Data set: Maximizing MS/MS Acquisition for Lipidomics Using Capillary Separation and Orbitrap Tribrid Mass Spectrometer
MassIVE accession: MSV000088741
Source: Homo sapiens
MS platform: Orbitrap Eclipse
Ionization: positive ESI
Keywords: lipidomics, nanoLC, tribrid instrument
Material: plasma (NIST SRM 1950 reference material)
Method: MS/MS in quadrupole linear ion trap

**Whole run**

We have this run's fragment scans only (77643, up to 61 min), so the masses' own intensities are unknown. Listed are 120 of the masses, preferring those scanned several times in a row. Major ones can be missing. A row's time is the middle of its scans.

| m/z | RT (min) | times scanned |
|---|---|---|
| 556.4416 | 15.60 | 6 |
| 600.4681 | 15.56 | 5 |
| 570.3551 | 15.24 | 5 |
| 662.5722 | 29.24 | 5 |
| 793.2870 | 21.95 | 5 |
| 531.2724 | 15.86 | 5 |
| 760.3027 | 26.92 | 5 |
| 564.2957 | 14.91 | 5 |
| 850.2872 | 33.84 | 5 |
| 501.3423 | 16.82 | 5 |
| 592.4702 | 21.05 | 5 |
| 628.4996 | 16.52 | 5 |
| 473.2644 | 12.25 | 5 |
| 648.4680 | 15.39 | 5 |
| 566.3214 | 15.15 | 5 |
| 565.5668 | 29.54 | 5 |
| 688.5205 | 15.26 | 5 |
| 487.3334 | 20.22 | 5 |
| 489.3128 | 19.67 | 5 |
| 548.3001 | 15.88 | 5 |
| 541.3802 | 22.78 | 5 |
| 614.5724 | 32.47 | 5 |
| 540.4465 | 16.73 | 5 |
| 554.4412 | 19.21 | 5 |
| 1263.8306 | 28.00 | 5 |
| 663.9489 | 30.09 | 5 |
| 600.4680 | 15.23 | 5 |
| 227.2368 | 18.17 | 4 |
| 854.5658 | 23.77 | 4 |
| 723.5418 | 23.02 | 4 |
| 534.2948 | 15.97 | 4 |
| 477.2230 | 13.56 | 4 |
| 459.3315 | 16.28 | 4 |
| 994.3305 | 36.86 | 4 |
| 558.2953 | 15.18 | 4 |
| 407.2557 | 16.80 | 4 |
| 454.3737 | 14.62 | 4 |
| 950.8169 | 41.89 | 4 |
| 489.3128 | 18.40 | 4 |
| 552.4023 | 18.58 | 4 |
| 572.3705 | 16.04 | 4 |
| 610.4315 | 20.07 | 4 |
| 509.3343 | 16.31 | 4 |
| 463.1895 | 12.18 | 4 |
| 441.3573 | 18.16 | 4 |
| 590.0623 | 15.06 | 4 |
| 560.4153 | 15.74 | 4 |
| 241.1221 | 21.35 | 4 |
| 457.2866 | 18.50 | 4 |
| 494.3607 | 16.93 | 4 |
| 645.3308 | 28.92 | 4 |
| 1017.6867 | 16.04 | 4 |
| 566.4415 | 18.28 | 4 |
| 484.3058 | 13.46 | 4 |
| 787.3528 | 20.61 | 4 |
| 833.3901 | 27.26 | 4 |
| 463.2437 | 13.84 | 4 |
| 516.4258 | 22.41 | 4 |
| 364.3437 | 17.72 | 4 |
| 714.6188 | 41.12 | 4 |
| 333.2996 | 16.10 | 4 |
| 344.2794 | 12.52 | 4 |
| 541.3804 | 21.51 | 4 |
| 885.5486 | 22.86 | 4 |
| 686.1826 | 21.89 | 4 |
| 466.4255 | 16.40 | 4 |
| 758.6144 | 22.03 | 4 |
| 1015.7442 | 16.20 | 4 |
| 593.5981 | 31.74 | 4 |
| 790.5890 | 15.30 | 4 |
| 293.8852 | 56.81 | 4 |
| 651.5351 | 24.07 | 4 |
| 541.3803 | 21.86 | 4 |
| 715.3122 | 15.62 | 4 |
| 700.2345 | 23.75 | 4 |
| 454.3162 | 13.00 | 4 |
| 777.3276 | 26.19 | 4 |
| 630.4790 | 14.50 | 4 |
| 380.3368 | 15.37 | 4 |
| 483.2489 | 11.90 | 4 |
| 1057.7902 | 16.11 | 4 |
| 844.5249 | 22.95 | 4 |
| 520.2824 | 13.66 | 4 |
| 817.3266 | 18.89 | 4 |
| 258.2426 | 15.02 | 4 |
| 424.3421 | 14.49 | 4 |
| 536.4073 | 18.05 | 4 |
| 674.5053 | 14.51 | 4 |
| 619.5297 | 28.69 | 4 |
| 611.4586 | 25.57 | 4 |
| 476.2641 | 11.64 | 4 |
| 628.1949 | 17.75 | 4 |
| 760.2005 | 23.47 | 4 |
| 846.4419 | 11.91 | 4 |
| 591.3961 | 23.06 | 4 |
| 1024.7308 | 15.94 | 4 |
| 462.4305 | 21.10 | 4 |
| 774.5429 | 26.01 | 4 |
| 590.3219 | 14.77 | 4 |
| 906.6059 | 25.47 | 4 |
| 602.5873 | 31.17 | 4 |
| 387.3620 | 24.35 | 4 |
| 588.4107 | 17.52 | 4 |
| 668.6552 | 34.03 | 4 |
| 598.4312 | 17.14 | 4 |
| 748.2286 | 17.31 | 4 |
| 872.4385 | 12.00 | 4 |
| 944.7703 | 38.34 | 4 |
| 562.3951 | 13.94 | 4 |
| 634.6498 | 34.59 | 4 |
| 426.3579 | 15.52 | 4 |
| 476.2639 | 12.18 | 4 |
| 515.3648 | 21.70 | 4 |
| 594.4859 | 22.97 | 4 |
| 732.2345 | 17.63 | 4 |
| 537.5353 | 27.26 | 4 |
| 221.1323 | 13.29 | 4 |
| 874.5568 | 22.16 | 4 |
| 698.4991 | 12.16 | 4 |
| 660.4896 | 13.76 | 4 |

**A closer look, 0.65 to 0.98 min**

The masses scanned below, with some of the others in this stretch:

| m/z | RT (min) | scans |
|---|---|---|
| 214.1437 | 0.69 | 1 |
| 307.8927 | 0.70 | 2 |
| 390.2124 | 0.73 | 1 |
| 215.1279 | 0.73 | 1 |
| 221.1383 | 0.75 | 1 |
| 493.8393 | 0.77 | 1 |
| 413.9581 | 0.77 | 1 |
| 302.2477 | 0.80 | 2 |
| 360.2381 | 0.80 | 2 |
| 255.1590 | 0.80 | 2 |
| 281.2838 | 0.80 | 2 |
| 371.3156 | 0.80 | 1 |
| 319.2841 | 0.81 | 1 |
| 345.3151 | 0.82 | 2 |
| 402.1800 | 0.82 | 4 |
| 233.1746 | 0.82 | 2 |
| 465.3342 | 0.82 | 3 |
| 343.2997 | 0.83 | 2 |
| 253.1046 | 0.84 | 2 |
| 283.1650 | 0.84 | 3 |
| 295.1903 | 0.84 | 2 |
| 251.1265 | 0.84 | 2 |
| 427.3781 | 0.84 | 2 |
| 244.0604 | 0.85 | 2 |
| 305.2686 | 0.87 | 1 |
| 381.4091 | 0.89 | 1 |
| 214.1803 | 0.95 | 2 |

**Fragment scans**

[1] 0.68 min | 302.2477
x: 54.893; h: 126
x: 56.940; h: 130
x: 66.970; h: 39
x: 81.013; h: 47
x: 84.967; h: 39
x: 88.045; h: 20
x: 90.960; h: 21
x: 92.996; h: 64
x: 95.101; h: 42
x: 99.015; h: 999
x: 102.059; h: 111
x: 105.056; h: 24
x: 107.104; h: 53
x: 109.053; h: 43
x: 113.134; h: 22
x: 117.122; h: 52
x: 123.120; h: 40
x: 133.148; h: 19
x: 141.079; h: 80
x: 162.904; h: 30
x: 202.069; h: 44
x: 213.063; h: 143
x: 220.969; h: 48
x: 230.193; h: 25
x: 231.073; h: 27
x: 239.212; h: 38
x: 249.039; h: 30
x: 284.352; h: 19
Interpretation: Ion formula probably C20H32NO+. Much of the strong signal is not assigned to this ion.

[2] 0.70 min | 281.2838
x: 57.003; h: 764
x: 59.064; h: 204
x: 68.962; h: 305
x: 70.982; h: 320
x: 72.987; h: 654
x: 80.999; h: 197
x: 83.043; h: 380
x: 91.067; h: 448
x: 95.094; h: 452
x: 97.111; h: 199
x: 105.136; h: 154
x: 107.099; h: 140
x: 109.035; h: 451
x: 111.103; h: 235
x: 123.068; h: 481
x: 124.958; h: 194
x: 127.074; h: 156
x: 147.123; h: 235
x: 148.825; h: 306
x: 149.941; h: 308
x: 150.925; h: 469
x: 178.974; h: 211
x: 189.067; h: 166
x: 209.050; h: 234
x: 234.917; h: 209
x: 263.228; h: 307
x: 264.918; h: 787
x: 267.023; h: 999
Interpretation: Unknown.

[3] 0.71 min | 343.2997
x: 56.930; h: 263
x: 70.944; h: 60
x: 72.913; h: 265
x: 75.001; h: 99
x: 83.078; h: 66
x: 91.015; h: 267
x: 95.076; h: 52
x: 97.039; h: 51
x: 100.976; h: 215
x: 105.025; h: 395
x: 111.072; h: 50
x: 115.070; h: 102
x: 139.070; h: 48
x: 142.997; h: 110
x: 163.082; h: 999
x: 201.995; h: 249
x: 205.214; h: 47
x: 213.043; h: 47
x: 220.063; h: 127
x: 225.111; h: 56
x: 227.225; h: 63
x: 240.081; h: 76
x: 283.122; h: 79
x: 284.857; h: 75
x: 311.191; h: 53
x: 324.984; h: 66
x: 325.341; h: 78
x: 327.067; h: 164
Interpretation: No confident match or formula.

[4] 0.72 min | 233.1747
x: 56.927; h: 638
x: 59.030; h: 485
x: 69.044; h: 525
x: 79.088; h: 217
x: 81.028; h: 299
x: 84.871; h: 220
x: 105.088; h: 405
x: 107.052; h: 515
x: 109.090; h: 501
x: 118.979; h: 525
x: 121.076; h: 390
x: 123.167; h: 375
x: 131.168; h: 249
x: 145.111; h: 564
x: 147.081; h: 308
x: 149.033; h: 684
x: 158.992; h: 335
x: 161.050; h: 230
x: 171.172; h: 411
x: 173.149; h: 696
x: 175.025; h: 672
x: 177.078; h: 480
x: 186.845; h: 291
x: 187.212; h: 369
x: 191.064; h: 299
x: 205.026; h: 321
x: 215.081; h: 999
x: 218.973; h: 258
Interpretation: Unassigned.

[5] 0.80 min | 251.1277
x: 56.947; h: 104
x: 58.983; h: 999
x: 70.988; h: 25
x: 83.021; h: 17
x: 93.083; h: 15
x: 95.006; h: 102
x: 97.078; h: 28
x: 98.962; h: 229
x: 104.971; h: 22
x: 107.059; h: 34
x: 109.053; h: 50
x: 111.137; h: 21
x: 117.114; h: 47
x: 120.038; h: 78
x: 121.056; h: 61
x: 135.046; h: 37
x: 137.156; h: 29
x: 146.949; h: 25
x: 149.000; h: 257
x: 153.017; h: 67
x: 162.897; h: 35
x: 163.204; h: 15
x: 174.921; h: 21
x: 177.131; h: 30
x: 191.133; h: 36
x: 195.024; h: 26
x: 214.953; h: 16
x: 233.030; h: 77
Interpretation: The ion is C14H19O4+. This scan alone may not settle the call. Much of the strong signal is not assigned to this ion.

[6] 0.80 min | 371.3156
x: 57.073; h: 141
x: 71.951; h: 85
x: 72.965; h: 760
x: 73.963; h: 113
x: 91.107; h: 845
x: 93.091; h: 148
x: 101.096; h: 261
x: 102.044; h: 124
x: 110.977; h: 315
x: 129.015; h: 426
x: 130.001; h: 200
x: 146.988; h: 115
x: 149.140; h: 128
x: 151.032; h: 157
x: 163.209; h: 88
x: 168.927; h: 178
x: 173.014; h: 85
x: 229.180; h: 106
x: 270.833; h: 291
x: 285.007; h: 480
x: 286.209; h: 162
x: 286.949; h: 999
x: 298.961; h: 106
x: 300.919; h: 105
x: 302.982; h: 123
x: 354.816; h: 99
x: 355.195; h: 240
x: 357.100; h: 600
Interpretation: Ion formula probably C22H43O4+. Much of the strong signal is not assigned to this ion.

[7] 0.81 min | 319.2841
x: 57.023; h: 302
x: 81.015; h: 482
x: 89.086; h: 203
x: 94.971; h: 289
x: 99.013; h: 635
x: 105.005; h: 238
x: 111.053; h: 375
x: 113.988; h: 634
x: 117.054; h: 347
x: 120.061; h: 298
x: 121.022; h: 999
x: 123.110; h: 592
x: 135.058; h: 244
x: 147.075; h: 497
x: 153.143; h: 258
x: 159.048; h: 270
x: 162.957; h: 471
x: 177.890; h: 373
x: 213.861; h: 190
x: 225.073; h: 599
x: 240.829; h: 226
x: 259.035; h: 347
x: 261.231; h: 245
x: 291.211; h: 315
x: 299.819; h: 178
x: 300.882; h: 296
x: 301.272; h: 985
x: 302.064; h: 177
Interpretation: Losses from the precursor: H2O to 301.272.

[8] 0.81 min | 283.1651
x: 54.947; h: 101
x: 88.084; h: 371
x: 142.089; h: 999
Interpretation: Ion formula probably C14H23N2O4+. This scan alone may not settle the call. Much of the strong signal is not assigned to this ion.

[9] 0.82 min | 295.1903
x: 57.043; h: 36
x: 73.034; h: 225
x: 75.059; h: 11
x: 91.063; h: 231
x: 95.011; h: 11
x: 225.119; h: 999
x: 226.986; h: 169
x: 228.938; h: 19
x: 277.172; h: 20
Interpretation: Reads as siloxane background ion. This scan alone may not settle the call. Estimated probability 0.93.

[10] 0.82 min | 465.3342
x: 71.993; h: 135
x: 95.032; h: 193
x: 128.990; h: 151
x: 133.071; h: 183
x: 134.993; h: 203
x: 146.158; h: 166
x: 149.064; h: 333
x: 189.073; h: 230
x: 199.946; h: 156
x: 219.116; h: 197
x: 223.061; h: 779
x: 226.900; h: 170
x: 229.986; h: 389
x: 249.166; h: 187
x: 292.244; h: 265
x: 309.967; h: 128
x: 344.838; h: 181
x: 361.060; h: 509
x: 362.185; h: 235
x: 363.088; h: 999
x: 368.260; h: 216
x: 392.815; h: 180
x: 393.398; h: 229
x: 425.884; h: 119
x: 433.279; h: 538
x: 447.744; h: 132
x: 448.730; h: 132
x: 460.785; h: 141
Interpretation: Ion formula probably C26H50KO4+. This ion alone may not settle the call. Much of the strong signal is not assigned to this ion.

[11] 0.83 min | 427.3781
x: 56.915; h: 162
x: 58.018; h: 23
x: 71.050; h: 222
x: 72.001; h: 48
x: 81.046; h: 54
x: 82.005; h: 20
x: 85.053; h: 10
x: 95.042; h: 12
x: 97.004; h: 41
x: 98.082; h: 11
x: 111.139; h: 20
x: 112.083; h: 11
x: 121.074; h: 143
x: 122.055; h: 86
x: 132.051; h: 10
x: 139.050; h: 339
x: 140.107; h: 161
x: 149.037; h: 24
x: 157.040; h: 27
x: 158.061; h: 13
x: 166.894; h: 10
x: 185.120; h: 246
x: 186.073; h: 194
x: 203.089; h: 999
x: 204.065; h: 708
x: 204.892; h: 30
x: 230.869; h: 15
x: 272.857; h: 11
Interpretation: The ion is C26H51O4+. This scan alone may not settle the call. Much of the strong signal is not assigned to this ion.

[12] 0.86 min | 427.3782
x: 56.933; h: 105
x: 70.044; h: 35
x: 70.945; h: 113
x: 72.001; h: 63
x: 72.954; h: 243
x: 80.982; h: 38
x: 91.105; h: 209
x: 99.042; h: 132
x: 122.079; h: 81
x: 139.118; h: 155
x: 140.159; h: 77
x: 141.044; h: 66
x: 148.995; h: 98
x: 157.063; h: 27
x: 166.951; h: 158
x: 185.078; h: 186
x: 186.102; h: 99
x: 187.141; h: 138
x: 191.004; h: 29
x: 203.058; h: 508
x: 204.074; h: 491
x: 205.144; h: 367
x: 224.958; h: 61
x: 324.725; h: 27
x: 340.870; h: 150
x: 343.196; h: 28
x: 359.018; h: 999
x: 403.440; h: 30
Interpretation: The ion is C26H51O4+. This scan alone may not settle the call. Much of the strong signal is not assigned to this ion.

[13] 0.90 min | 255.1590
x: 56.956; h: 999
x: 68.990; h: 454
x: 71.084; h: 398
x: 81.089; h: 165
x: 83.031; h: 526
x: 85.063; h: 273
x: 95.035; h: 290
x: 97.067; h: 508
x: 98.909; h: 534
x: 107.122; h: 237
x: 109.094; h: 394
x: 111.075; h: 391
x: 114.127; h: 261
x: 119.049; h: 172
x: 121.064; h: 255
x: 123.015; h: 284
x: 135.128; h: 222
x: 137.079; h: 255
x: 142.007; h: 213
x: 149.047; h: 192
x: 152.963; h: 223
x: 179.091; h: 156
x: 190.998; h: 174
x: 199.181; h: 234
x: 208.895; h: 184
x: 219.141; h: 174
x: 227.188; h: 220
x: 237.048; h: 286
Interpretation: Not annotated.

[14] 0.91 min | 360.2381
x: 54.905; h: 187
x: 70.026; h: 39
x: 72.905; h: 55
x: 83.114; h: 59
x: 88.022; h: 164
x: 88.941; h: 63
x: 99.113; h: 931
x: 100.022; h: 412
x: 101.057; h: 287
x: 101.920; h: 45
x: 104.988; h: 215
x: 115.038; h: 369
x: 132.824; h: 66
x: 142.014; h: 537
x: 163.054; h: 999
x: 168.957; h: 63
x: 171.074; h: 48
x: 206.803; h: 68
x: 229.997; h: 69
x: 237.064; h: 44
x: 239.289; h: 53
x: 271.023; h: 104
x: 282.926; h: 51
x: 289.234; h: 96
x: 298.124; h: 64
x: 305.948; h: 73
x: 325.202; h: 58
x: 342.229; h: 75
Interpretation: Ion formula probably C18H34NO6+.

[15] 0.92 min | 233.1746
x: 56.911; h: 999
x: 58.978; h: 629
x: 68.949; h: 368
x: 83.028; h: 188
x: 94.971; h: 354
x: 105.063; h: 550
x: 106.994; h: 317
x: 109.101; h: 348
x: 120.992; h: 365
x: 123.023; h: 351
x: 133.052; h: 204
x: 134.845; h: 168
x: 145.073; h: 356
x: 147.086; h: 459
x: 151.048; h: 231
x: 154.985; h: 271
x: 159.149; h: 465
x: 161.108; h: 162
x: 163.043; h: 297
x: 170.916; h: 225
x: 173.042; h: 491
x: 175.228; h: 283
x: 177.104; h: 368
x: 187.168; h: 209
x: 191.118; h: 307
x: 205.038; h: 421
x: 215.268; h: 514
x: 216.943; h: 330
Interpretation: Losses from the precursor: CH2O2 to 187.168.

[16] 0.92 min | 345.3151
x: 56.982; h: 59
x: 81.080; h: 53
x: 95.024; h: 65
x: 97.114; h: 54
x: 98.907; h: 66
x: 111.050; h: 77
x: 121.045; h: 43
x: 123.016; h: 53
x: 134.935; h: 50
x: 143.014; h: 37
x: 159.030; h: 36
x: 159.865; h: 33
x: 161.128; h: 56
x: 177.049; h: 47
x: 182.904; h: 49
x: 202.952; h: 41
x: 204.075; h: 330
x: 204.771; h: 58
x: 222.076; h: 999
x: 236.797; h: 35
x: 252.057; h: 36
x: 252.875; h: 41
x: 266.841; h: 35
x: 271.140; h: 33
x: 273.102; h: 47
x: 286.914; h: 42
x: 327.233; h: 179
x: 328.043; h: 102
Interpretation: Not annotated.

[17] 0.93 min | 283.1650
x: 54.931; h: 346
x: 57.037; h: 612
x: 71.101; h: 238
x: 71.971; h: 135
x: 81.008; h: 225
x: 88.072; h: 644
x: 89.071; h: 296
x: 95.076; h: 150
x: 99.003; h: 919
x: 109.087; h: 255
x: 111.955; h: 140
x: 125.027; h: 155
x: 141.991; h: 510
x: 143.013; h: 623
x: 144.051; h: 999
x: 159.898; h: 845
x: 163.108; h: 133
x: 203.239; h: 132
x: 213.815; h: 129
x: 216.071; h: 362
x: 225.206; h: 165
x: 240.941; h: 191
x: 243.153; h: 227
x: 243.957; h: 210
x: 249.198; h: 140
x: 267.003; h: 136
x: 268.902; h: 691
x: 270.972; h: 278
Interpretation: Ion formula probably C14H23N2O4+. This scan alone may not settle the call. Much of the strong signal is not assigned to this ion.

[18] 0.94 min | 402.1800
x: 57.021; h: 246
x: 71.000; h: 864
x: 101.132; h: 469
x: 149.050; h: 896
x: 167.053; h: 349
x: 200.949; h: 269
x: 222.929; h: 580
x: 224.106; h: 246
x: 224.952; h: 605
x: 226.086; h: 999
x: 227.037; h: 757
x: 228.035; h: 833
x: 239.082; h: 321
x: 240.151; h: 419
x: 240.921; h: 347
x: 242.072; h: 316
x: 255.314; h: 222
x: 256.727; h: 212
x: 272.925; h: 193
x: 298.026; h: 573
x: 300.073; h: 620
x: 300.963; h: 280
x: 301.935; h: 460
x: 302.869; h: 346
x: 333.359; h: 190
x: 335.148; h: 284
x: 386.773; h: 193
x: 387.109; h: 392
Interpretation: No annotation.

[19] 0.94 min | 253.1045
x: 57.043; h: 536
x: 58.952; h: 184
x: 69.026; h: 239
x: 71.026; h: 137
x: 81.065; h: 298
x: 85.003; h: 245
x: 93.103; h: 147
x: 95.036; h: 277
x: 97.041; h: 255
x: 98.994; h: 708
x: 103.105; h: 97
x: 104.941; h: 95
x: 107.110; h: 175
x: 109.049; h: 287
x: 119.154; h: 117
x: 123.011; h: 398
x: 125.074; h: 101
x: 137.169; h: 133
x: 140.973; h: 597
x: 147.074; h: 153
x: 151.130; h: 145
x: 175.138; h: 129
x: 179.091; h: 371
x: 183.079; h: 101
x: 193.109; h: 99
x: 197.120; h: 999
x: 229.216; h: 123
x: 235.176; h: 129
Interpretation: No annotation.

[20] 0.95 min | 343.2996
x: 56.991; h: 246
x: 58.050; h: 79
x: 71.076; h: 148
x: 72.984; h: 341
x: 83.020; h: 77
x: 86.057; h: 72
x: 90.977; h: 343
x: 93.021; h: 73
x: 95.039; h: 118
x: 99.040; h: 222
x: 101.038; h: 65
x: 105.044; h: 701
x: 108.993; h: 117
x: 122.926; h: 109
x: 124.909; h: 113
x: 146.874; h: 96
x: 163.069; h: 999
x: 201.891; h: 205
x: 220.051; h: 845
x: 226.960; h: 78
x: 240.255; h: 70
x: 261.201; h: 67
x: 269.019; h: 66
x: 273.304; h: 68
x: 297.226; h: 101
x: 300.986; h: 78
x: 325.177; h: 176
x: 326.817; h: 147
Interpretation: No confident match or formula.

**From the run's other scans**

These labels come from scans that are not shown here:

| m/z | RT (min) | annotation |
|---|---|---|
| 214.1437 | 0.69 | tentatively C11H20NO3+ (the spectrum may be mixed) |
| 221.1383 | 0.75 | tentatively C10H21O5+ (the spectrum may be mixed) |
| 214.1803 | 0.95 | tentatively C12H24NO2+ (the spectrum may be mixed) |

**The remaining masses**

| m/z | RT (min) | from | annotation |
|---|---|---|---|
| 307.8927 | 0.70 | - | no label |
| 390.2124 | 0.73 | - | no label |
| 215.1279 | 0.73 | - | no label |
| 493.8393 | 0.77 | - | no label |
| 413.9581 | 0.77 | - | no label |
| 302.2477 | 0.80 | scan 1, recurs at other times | tentatively C20H32NO+ (the spectrum may be mixed) (perhaps background, or a peak's tail) |
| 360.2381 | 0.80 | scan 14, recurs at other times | tentatively C18H34NO6+ (perhaps background, or a peak's tail) |
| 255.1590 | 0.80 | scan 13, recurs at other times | no label (perhaps background, or a peak's tail) |
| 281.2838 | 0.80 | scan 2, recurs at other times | no label (perhaps background, or a peak's tail) |
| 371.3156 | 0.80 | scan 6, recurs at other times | tentatively C22H43O4+ (the spectrum may be mixed) (perhaps background, or a peak's tail) |
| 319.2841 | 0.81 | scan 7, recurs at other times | no label (perhaps background, or a peak's tail) |
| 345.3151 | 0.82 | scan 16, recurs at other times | no label (perhaps background, or a peak's tail) |
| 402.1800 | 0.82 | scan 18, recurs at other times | no label (perhaps background, or a peak's tail) |
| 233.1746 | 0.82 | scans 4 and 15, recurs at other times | no label (perhaps background, or a peak's tail) |
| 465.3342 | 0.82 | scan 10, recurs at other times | tentatively C26H50KO4+ (the spectrum may be mixed) (perhaps background, or a peak's tail) |
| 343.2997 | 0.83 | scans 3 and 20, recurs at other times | no label (perhaps background, or a peak's tail) |
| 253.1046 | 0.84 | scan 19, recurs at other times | no label (perhaps background, or a peak's tail) |
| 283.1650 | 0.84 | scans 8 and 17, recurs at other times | tentatively C14H23N2O4+ (the spectrum may be mixed) (perhaps background, or a peak's tail) |
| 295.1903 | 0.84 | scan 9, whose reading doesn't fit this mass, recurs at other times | no label (perhaps background, or a peak's tail) |
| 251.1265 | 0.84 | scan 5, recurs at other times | probably C14H19O4+ (the spectrum may be mixed) (perhaps background, or a peak's tail) |
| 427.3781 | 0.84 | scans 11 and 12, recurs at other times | probably C26H51O4+ (the spectrum may be mixed) (perhaps background, or a peak's tail) |
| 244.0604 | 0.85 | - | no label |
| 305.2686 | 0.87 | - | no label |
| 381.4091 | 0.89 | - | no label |